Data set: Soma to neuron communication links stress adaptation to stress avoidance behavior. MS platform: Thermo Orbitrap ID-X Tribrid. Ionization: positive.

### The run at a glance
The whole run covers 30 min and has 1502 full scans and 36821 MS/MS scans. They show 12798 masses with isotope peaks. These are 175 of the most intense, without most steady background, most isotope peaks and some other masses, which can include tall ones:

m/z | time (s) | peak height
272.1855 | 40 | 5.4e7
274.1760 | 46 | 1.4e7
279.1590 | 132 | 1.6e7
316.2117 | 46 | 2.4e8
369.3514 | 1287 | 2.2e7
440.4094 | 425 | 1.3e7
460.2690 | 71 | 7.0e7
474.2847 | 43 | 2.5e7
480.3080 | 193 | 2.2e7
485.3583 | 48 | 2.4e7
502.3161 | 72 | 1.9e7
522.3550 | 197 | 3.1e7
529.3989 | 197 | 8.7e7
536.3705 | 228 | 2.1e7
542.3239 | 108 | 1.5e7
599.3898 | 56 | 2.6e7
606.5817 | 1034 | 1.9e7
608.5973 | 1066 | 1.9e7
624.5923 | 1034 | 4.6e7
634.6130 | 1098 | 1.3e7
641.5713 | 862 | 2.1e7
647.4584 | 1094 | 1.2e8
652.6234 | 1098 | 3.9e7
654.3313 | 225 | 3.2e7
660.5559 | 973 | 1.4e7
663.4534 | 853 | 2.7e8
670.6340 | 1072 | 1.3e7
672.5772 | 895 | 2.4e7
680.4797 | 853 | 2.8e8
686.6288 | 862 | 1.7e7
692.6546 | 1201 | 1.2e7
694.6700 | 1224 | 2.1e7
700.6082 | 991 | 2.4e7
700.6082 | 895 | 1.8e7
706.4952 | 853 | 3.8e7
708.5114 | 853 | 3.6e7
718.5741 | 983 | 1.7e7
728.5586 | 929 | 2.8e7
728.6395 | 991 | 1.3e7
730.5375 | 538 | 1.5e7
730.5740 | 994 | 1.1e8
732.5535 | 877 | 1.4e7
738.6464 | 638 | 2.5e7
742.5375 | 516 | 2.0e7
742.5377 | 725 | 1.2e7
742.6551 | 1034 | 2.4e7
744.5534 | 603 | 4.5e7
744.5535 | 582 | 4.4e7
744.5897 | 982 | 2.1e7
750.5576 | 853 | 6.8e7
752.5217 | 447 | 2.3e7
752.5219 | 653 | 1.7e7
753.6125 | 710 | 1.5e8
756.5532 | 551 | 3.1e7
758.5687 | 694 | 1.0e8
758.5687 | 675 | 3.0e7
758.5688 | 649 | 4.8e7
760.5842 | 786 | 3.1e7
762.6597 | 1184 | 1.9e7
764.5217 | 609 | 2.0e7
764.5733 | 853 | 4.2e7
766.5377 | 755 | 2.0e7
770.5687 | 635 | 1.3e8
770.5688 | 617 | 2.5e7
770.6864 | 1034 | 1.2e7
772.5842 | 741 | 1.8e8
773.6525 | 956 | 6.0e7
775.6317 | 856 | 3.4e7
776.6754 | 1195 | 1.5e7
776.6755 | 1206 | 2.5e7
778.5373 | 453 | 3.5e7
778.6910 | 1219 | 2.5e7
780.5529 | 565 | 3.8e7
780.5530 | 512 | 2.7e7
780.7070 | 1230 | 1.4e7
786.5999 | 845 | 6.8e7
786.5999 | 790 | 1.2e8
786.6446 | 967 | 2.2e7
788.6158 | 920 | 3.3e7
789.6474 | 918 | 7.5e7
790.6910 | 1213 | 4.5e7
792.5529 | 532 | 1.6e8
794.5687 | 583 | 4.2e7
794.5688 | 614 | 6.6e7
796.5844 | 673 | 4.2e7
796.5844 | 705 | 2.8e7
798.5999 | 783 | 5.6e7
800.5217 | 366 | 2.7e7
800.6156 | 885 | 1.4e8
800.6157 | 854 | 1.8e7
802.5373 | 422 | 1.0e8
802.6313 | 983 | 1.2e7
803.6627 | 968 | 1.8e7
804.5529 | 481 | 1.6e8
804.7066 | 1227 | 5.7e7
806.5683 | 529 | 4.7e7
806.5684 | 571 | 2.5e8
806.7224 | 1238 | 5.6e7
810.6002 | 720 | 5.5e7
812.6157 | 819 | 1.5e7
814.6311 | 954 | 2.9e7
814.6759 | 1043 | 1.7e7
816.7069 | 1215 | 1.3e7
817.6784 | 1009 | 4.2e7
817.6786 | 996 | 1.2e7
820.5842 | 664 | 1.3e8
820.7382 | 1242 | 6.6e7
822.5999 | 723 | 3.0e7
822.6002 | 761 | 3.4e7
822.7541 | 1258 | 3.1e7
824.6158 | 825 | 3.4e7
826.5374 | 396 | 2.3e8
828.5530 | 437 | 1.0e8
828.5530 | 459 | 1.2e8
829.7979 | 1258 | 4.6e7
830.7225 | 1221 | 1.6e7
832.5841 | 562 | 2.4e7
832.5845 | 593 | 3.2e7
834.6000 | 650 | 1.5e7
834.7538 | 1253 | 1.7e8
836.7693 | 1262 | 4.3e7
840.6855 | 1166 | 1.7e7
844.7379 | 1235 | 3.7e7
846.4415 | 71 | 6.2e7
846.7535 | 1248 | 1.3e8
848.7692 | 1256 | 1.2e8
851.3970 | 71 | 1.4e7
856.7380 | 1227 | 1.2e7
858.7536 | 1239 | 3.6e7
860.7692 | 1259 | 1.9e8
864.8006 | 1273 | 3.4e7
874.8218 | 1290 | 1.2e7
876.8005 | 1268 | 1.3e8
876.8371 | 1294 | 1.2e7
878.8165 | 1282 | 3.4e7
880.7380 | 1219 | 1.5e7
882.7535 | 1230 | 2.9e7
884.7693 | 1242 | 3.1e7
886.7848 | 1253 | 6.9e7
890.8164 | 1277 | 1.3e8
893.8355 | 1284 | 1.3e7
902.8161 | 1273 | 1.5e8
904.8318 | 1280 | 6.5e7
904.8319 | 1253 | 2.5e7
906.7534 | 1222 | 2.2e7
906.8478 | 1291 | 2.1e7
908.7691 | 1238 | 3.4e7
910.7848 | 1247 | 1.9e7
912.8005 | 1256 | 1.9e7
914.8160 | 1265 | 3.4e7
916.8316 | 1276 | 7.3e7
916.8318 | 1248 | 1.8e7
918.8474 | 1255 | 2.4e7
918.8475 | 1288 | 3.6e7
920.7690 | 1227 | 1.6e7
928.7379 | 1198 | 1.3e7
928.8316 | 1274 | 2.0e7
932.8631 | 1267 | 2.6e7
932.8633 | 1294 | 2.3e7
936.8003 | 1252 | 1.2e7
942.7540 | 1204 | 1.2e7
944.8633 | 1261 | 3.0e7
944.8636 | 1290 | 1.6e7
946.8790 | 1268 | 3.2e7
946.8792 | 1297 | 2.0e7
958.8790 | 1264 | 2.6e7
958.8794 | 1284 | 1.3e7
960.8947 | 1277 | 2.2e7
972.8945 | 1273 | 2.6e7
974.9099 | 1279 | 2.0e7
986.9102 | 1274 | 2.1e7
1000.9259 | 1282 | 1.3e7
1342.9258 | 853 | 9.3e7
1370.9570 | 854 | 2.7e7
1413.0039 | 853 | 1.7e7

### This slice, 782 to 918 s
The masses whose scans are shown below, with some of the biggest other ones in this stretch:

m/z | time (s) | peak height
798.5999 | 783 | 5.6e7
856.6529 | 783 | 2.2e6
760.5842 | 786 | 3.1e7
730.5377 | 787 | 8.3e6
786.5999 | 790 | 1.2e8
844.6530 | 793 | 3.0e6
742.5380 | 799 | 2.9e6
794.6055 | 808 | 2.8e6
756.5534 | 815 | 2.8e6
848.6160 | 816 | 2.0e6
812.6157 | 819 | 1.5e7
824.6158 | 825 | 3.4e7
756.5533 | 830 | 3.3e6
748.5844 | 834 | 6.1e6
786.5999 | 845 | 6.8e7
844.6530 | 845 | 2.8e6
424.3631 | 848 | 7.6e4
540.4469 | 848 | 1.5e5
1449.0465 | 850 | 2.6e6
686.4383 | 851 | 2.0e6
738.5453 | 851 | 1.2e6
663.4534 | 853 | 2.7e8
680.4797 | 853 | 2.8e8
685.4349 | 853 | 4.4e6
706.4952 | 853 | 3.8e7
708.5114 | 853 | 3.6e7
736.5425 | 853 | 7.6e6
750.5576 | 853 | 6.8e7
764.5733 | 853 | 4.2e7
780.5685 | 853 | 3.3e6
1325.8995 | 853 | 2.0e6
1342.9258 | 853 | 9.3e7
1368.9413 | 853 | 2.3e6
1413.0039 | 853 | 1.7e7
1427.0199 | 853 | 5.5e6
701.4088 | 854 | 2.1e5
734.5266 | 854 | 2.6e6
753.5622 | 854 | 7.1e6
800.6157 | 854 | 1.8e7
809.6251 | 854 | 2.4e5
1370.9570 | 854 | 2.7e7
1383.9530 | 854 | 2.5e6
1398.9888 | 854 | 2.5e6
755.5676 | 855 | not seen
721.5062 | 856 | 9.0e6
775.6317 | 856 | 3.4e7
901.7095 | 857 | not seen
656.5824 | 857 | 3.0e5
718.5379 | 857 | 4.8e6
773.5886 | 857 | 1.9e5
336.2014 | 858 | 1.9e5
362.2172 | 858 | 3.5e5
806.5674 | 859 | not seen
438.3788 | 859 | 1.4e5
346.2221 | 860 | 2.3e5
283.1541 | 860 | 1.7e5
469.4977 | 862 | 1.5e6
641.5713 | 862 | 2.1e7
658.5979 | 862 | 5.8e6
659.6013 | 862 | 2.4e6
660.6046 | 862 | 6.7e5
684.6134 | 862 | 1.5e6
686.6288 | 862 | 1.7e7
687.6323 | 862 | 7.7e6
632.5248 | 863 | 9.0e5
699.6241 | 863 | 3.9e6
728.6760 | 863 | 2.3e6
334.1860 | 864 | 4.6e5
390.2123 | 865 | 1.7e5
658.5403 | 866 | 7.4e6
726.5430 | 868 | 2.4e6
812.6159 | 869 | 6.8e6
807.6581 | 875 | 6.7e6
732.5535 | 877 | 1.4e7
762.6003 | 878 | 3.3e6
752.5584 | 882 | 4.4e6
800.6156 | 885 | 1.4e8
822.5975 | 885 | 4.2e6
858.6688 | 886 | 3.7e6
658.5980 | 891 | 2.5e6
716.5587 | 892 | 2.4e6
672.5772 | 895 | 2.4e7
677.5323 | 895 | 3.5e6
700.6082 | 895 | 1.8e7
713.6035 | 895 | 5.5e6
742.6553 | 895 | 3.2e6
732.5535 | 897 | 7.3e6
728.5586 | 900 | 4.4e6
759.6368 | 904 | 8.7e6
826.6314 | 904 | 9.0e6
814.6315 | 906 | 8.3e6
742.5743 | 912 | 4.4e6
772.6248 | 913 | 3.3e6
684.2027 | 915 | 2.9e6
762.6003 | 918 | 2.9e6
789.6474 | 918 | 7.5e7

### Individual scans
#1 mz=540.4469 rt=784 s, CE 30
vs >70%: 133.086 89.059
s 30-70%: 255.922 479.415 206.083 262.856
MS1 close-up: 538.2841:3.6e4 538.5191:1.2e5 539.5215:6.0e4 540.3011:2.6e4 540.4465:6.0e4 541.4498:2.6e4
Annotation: Tentative composition C28H62NO8+. Estimated probability 0.55.
Ranked candidates for C28H58O8 [M+NH4]+: CCCCCCCCCCCCCCOCCOCCOCCOCCOCCOCCOCCO: 39%; none of these: 61%

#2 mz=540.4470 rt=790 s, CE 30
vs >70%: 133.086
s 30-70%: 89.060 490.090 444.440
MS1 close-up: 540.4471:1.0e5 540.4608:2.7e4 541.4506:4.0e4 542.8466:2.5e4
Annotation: Tentative composition C28H62NO8+. Estimated probability 0.62.
Peaks: 444.440 C27H58NO3+ loss of CH4O5

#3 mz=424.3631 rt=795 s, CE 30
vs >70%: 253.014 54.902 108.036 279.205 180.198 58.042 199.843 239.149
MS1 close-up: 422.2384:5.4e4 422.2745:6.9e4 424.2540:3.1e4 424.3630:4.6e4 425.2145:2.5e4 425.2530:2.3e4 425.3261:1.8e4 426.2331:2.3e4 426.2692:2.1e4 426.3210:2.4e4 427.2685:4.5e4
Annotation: Tentative composition C22H50NO6+. Some main peaks are unassigned, so the spectrum may be mixed.

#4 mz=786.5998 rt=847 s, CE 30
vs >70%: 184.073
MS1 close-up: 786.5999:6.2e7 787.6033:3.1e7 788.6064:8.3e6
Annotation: The ion is C44H85NO8P+. Estimated probability 1.00. Class: Glycerophospholipids.
Peaks: 184.073 C5H15NO4P+

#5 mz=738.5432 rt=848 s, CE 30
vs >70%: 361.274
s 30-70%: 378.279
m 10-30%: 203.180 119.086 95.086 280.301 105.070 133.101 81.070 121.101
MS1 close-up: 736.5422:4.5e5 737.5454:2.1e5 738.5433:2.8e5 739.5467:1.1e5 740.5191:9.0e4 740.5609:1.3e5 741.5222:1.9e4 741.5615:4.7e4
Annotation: The ion is C42H77NO7P+. Estimated probability 1.00. Class: Glycerophospholipids.
Peaks: 81.070 C6H9+; 95.086 C7H11+; 105.070 C8H9+; 119.086 C9H11+; 121.101 C9H13+; 133.101 C10H13+; 203.180 C15H23+; 361.274 C23H37O3+; 378.279 C26H36NO+

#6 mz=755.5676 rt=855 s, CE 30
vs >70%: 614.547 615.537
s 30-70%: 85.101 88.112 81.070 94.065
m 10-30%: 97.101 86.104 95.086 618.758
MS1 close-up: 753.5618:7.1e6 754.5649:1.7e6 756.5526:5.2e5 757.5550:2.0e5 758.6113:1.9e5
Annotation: Tentative formulas, best first: C44H75N4O6+ 0.09. Losses from the precursor: C2H8NO4P to 614.547. Low-mass fragments fit 97.101 C7H13+, 95.086 C7H11+, 94.065 C6H8N+, 88.112 C5H14N+, 85.101 C6H13+, 81.070 C6H9+.

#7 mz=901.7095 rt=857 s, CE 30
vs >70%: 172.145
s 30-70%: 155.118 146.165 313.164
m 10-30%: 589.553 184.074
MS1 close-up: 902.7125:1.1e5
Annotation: Low-mass fragments fit 172.145 C8H18N3O+, 155.118 C8H15N2O+, 146.165 C7H20N3+.

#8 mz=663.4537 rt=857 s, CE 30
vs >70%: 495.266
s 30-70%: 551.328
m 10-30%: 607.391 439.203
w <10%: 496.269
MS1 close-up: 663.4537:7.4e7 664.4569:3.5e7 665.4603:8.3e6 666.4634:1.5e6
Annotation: Putatively Tris(2,4-di-tert-butylphenyl)phosphate (C42H63O4P, [M+H]+): CC(C)(C)c1ccc(OP(=O)(Oc2ccc(C(C)(C)C)cc2C(C)(C)C)Oc2ccc(C(C)(C)C)cc2C(C)(C)C)c(C(C)(C)C)c1. Class: Organic phosphoric acids and derivatives.
Peaks: 439.203 C26H32O4P+; 495.266 C30H40O4P+; 551.328 C34H48O4P+; 607.391 C38H56O4P+ loss of C4H8

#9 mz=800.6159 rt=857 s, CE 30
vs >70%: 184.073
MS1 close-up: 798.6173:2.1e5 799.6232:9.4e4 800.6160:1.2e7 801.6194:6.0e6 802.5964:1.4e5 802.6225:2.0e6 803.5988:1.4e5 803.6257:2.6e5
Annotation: Ion C45H87NO8P+, likely [M+H]+ of C45H86NO8P; structure open. Estimated probability 0.98. Class: Glycerophospholipids.
Peaks: 184.073 C5H15NO4P+

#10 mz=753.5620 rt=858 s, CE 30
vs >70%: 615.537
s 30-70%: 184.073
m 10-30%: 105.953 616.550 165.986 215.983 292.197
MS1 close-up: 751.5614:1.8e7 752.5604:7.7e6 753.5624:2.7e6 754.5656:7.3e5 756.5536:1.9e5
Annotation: Tentative composition C43H79NO7P+. What was isolated is the M+1 isotope of that ion.

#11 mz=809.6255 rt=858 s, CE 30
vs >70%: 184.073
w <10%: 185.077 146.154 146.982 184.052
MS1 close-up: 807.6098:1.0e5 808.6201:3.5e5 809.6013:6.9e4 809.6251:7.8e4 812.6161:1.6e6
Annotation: Tentative composition C47H87NO7P+.

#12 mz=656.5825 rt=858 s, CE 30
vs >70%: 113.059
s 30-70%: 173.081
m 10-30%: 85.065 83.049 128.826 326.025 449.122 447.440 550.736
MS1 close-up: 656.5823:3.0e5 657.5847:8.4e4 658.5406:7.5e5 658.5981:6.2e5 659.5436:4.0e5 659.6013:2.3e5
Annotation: Ion C39H78NO6+, likely [M+NH4]+ of C39H74O6; structure open. Estimated probability 0.75.
Peaks: 83.049 C5H7O+; 85.065 C5H9O+; 113.059 C6H9O2+; 173.081 C8H13O4+

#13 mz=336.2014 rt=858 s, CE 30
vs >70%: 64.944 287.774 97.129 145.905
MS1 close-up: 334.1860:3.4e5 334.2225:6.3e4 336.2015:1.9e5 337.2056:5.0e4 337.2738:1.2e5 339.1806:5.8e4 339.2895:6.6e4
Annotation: Tentative composition C15H30NO7+. This ion alone may not settle the call. Some main peaks are unassigned, so the spectrum may be mixed.

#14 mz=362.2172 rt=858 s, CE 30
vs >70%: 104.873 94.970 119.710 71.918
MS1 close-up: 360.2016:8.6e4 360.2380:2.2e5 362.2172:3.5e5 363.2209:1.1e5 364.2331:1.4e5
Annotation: Tentative composition C17H32NO7+. A better scan would help confirm this. Some main peaks are unassigned, so the spectrum may be mixed.

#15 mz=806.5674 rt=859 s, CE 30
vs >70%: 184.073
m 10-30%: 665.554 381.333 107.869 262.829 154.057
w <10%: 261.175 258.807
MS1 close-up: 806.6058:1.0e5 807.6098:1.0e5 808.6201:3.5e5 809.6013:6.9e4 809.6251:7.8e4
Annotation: Tentative composition C46H81NO8P+. Estimated probability 0.55.
Peaks: 184.073 C5H15NO4P+

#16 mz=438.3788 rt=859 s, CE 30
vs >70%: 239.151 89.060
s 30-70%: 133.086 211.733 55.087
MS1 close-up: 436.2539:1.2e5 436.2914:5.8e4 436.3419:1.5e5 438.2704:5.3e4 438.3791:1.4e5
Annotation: The ion is C23H52NO6+.

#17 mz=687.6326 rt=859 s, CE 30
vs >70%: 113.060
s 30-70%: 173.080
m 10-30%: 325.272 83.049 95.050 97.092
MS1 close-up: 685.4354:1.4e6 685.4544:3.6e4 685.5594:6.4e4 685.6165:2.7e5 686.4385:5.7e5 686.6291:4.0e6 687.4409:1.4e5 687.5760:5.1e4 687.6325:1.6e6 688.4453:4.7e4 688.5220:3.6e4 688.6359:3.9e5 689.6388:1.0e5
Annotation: Low-mass fragments fit 173.080 C8H13O4+, 113.060 C6H9O2+, 83.049 C5H7O+.

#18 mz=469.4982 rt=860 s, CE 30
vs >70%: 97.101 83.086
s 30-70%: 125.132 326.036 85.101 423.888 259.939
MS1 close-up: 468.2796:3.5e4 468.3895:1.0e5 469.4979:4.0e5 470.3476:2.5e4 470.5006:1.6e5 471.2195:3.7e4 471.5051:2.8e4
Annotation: Ion C31H65O2+, likely [M+H]+ of C31H64O2; structure open. Estimated probability 0.79. Class: Fatty Acyls. A better scan would help confirm this.
Ranked candidates for C31H64O2 [M+H]+: hentriacontane-1,16-diol, CCCCCCCCCCCCCCCC(O)CCCCCCCCCCCCCCCO: 6%; OCCCCCCCCCCCCCCCCCCCCCCCCCCCCCCCO (in silico): 5%; none of these: 89%
Peaks: 83.086 C6H11+; 85.101 C6H13+; 97.101 C7H13+; 125.132 C9H17+

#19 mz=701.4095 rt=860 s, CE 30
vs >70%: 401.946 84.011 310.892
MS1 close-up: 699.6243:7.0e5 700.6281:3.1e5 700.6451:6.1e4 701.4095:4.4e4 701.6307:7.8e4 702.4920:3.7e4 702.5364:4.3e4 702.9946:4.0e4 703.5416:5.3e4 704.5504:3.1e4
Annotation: Appears at about the same time as scan 8, and the two masses fit one molecule, C42H63O4P, as [M+H]+ there and [M+K]+ here. The ion is then C42H63KO4P+.

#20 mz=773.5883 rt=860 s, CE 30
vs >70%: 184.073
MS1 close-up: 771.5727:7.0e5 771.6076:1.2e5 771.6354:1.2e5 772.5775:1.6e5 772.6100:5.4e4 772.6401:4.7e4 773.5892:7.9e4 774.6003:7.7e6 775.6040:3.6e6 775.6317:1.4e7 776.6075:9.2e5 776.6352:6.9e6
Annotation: Lipid PE 38:2 (C43H82NO8P, [M+H]+); chains and positions are not fixed. What was isolated is the M+1 isotope of that ion. Estimated probability 0.91.

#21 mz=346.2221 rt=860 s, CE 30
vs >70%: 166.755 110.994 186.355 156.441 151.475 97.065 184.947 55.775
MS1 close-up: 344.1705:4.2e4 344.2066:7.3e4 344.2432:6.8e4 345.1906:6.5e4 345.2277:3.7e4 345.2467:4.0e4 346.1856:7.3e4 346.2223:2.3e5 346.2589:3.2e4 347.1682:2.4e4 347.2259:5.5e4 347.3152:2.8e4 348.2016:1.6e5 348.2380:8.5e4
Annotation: Tentative composition C17H32NO6+. A better scan would help confirm this. Some main peaks are unassigned, so the spectrum may be mixed.

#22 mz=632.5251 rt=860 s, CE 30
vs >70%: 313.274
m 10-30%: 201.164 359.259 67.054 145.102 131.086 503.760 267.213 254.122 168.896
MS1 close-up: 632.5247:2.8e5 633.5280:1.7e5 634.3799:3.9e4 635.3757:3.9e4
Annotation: Ion C39H70NO5+, likely [M+NH4]+ of C39H66O5; structure open. Estimated probability 0.96. Class: Glycerolipids.
Peaks: 67.054 C5H7+; 131.086 C10H11+; 201.164 C15H21+; 313.274 C19H37O3+

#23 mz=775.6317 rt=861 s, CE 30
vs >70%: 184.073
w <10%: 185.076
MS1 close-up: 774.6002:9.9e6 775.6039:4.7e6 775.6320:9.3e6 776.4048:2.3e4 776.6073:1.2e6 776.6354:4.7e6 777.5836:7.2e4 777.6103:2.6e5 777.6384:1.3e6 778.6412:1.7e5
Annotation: Probably SM 38:1;O3, C43H88N2O7P, as [M]+. Estimated probability 0.85.
Peaks: 184.073 C5H15NO4P+

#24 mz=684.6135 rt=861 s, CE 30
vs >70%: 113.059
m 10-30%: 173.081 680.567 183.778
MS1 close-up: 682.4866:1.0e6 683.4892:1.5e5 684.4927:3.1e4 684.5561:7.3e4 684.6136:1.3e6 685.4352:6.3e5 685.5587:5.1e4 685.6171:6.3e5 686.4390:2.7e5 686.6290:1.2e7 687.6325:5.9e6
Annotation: Tentative composition C41H82NO6+.
Peaks: 113.059 C6H9O2+; 173.081 C8H13O4+

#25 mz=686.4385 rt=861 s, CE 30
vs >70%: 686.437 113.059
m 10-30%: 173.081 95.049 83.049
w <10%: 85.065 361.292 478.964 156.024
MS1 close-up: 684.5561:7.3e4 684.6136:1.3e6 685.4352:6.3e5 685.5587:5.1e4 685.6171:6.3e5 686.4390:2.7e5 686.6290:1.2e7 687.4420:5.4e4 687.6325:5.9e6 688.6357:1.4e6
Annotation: Low-mass fragments fit 173.081 C8H13O4+, 113.059 C6H9O2+, 95.049 C6H7O+, 85.065 C5H9O+, 83.049 C5H7O+. The spectrum may be mixed.

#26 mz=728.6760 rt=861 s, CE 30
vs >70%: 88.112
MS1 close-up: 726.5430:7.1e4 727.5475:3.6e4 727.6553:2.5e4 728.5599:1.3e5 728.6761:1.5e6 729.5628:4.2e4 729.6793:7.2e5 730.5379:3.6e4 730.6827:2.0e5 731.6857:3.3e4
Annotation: Tentative formulas, best first: C44H90NO6+ 0.51. Low-mass fragments fit 88.112 C5H14N+.

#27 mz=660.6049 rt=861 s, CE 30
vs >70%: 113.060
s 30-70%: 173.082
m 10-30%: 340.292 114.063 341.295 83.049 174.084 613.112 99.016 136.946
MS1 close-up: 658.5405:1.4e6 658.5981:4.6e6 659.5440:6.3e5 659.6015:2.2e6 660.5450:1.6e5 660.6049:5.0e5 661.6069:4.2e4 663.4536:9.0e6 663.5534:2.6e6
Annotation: Low-mass fragments fit 173.082 C9H9N4+, 113.060 C6H9O2+, 83.049 C5H7O+.

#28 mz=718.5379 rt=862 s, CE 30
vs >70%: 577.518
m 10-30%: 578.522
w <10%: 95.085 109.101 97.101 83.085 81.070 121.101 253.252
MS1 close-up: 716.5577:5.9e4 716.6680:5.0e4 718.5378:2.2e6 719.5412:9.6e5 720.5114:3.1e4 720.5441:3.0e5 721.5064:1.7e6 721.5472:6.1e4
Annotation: Level 3: PE 34:1 | C39H76NO8P | [M+H]+. Only the total of carbons and double bonds is known.
Peaks: 81.070 C6H9+; 83.085 C6H11+; 95.085 C7H11+; 97.101 C7H13+; 109.101 C8H13+; 121.101 C9H13+; 253.252 C17H33O+; 577.518 C37H69O4+

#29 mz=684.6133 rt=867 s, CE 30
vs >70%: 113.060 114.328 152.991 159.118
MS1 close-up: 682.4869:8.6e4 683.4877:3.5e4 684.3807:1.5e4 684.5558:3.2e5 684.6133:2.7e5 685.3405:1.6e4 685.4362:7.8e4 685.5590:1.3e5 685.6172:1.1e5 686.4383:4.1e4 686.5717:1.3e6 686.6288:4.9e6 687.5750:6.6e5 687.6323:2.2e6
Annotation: Tentative composition C41H82NO6+. The spectrum may be mixed.

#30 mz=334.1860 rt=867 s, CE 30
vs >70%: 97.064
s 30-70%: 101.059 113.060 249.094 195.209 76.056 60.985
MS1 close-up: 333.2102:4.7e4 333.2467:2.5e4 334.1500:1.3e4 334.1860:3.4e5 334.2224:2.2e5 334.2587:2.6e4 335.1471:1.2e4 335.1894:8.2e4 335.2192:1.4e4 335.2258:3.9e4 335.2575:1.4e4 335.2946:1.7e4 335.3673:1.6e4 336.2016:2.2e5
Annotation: The ion is C15H28NO7+. A better scan would help confirm this. Estimated probability 0.96.
Peaks: 97.064 C6H9O+; 101.059 C5H9O2+; 113.060 C6H9O2+

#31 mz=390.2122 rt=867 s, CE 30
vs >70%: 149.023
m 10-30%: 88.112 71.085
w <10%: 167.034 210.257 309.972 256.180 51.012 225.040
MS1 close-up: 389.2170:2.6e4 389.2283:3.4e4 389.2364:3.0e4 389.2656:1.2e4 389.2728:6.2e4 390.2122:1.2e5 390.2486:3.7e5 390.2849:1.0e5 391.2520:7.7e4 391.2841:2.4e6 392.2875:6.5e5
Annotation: Low-mass fragments fit 88.112 C5H14N+, 71.085 C5H11+. The spectrum may be mixed.

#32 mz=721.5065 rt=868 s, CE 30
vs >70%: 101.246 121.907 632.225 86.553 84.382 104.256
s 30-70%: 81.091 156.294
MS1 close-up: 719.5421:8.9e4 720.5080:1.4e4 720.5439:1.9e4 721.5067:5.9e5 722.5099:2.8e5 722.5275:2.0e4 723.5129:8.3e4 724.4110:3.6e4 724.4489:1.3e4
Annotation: Tentative composition C44H70N2O4P+. This ion alone may not settle the call. Some main peaks are unassigned, so the spectrum may be mixed.

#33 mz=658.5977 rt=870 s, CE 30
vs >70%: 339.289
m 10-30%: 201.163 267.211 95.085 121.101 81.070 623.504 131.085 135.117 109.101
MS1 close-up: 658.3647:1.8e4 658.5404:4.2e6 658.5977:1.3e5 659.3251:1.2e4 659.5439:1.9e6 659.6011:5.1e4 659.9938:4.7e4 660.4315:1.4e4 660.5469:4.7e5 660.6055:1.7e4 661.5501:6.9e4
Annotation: Tentative formulas, best first: C39H80NO6+ 0.94. Top candidate: [M+NH4]+ of C39H76O6. Assuming C39H80NO6+: assigned product ions: 339.289 C21H39O3+, 267.211 C20H27+, 201.163 C15H21+, 135.117 C10H15+, 131.085 C10H11+, 121.101 C9H13+, 109.101 C8H13+, 95.085 C7H11+, 81.070 C6H9+. The spectrum may be mixed.

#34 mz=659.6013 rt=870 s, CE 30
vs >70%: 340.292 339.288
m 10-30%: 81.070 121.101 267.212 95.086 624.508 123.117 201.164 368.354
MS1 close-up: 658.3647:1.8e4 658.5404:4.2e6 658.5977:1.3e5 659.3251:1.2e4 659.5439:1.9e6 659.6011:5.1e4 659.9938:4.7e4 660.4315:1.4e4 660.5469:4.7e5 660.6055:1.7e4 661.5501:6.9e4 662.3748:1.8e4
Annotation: Low-mass fragments fit 121.101 C9H13+, 95.086 C7H11+, 81.070 C6H9+. The spectrum may be mixed.

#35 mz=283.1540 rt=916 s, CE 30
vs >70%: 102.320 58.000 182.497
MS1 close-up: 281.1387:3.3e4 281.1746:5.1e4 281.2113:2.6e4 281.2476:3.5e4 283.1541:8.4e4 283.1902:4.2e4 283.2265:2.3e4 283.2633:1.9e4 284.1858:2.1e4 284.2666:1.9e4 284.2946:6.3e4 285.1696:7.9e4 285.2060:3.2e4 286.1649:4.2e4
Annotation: Tentative composition C15H23O5+. This ion alone may not settle the call. Some main peaks are unassigned, so the spectrum may be mixed.

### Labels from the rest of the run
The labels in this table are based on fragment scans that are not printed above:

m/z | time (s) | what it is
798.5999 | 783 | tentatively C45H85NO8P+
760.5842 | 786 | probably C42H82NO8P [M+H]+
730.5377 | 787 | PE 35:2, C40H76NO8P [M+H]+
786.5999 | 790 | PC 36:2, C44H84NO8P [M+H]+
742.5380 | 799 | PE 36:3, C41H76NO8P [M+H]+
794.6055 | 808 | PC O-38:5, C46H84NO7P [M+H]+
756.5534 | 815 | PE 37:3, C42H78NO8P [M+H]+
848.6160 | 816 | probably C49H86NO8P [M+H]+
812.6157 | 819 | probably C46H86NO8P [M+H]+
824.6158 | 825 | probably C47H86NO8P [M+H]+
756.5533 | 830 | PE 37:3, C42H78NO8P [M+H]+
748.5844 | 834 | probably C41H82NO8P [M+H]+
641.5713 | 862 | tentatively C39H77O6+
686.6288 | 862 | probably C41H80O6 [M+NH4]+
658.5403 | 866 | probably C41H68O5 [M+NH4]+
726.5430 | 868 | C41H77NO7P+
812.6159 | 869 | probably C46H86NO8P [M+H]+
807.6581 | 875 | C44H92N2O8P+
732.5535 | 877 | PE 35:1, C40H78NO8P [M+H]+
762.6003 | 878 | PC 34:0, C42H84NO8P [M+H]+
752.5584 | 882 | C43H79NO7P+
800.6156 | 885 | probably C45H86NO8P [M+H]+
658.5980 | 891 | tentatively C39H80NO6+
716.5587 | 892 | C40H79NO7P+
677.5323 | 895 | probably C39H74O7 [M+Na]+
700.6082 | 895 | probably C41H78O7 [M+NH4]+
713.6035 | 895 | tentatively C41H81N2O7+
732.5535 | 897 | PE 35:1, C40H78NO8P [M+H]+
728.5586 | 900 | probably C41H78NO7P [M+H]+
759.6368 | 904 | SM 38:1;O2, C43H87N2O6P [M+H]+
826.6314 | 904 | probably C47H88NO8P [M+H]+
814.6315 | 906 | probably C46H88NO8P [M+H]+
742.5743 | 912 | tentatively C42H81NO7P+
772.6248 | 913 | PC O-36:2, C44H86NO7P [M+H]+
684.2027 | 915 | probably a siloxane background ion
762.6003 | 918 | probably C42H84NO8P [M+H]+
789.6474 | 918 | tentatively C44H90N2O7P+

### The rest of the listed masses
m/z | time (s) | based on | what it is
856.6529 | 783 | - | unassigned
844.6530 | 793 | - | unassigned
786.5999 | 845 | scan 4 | C44H85NO8P+
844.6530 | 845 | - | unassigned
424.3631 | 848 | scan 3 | tentatively C22H50NO6+ (the spectrum may be mixed)
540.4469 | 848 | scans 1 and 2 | tentatively C28H62NO8+
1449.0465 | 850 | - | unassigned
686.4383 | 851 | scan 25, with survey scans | probably an isotope peak of 685.4349
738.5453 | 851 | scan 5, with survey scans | probably an isotope peak of 736.5425, and not the ion that its scan alone suggests
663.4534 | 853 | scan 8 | putatively Tris(2,4-di-tert-butylphenyl)phosphate, C42H63O4P [M+H]+, usually a lab contaminant
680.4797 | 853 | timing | probably [M+NH4]+ of the molecule that gives 663.4534 (putatively Tris(2,4-di-tert-butylphenyl)phosphate), usually a lab contaminant
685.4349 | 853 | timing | probably [M+Na]+ of the molecule that gives 663.4534 (putatively Tris(2,4-di-tert-butylphenyl)phosphate), usually a lab contaminant
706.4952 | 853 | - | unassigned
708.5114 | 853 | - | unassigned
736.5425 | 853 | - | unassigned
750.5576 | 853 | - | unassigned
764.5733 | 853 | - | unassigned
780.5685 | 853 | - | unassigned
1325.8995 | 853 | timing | probably [2M+H]+ of the molecule that gives 663.4534 (putatively Tris(2,4-di-tert-butylphenyl)phosphate), usually a lab contaminant
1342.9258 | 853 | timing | probably [2M+NH4]+ of the molecule that gives 663.4534 (putatively Tris(2,4-di-tert-butylphenyl)phosphate), usually a lab contaminant
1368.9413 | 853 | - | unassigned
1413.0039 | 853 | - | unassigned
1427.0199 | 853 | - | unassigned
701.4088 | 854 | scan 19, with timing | probably [M+K]+ of the molecule that gives 663.4534 (putatively Tris(2,4-di-tert-butylphenyl)phosphate), usually a lab contaminant
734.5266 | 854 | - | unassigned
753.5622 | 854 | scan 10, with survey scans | probably an isotope peak of 750.5576
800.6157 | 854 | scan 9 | probably C45H86NO8P [M+H]+
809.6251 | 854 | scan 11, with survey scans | probably an isotope peak of 808.6205
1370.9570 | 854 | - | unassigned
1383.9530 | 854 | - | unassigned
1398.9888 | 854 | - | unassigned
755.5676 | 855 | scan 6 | unassigned
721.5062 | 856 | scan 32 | tentatively C44H70N2O4P+ (the spectrum may be mixed)
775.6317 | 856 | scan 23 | likely SM 38:1;O3, C43H88N2O7P [M]+
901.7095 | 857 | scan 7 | unassigned
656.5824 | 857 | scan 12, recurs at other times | probably C39H74O6 [M+NH4]+ (perhaps background, or a peak's tail)
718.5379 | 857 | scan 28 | PE 34:1, C39H76NO8P [M+H]+
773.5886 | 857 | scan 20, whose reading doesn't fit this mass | unassigned
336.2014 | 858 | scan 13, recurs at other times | tentatively C15H30NO7+ (the spectrum may be mixed) (perhaps background, or a peak's tail)
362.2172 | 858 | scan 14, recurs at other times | tentatively C17H32NO7+ (the spectrum may be mixed) (perhaps background, or a peak's tail)
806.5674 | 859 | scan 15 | tentatively C46H81NO8P+ (not in the survey scan, so doubtful)
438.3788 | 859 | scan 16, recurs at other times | probably C23H52NO6+ (perhaps background, or a peak's tail)
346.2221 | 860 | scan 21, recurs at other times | tentatively C17H32NO6+ (the spectrum may be mixed) (perhaps background, or a peak's tail)
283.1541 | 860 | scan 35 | tentatively C15H23O5+ (the spectrum may be mixed)
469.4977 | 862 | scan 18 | probably C31H64O2 [M+H]+
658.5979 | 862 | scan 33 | unassigned
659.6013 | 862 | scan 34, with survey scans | probably an isotope peak of 658.5979
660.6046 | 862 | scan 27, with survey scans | probably an isotope peak of 658.5979
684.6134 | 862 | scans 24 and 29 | tentatively C41H82NO6+
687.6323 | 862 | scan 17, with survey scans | probably an isotope peak of 686.6288
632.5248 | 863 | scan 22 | probably C39H66O5 [M+NH4]+
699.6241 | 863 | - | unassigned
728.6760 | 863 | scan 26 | unassigned
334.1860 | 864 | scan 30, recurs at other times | probably C15H28NO7+ (perhaps background, or a peak's tail)
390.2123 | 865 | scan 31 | unassigned
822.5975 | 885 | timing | probably [M+Na]+ of the molecule that gives 800.6156 (C45H86NO8P)
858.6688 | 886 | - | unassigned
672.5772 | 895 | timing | probably [M+NH4]+ of the molecule that gives 677.5323 (C39H74O7)
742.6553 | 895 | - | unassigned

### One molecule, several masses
- At 853 s, 6 masses probably come from one molecule, putatively Tris(2,4-di-tert-butylphenyl)phosphate (C42H63O4P), usually a lab contaminant: 663.4534 [M+H]+, 685.4349 [M+Na]+, 680.4797 [M+NH4]+, 701.4088 [M+K]+, 1325.8995 [2M+H]+ and 1342.9258 [2M+NH4]+.
- At 885 s, 2 masses probably come from one molecule, C45H86NO8P: 800.6156 [M+H]+ and 822.5975 [M+Na]+.
- At 895 s, 2 masses probably come from one molecule, C39H74O7: 677.5323 [M+Na]+ and 672.5772 [M+NH4]+.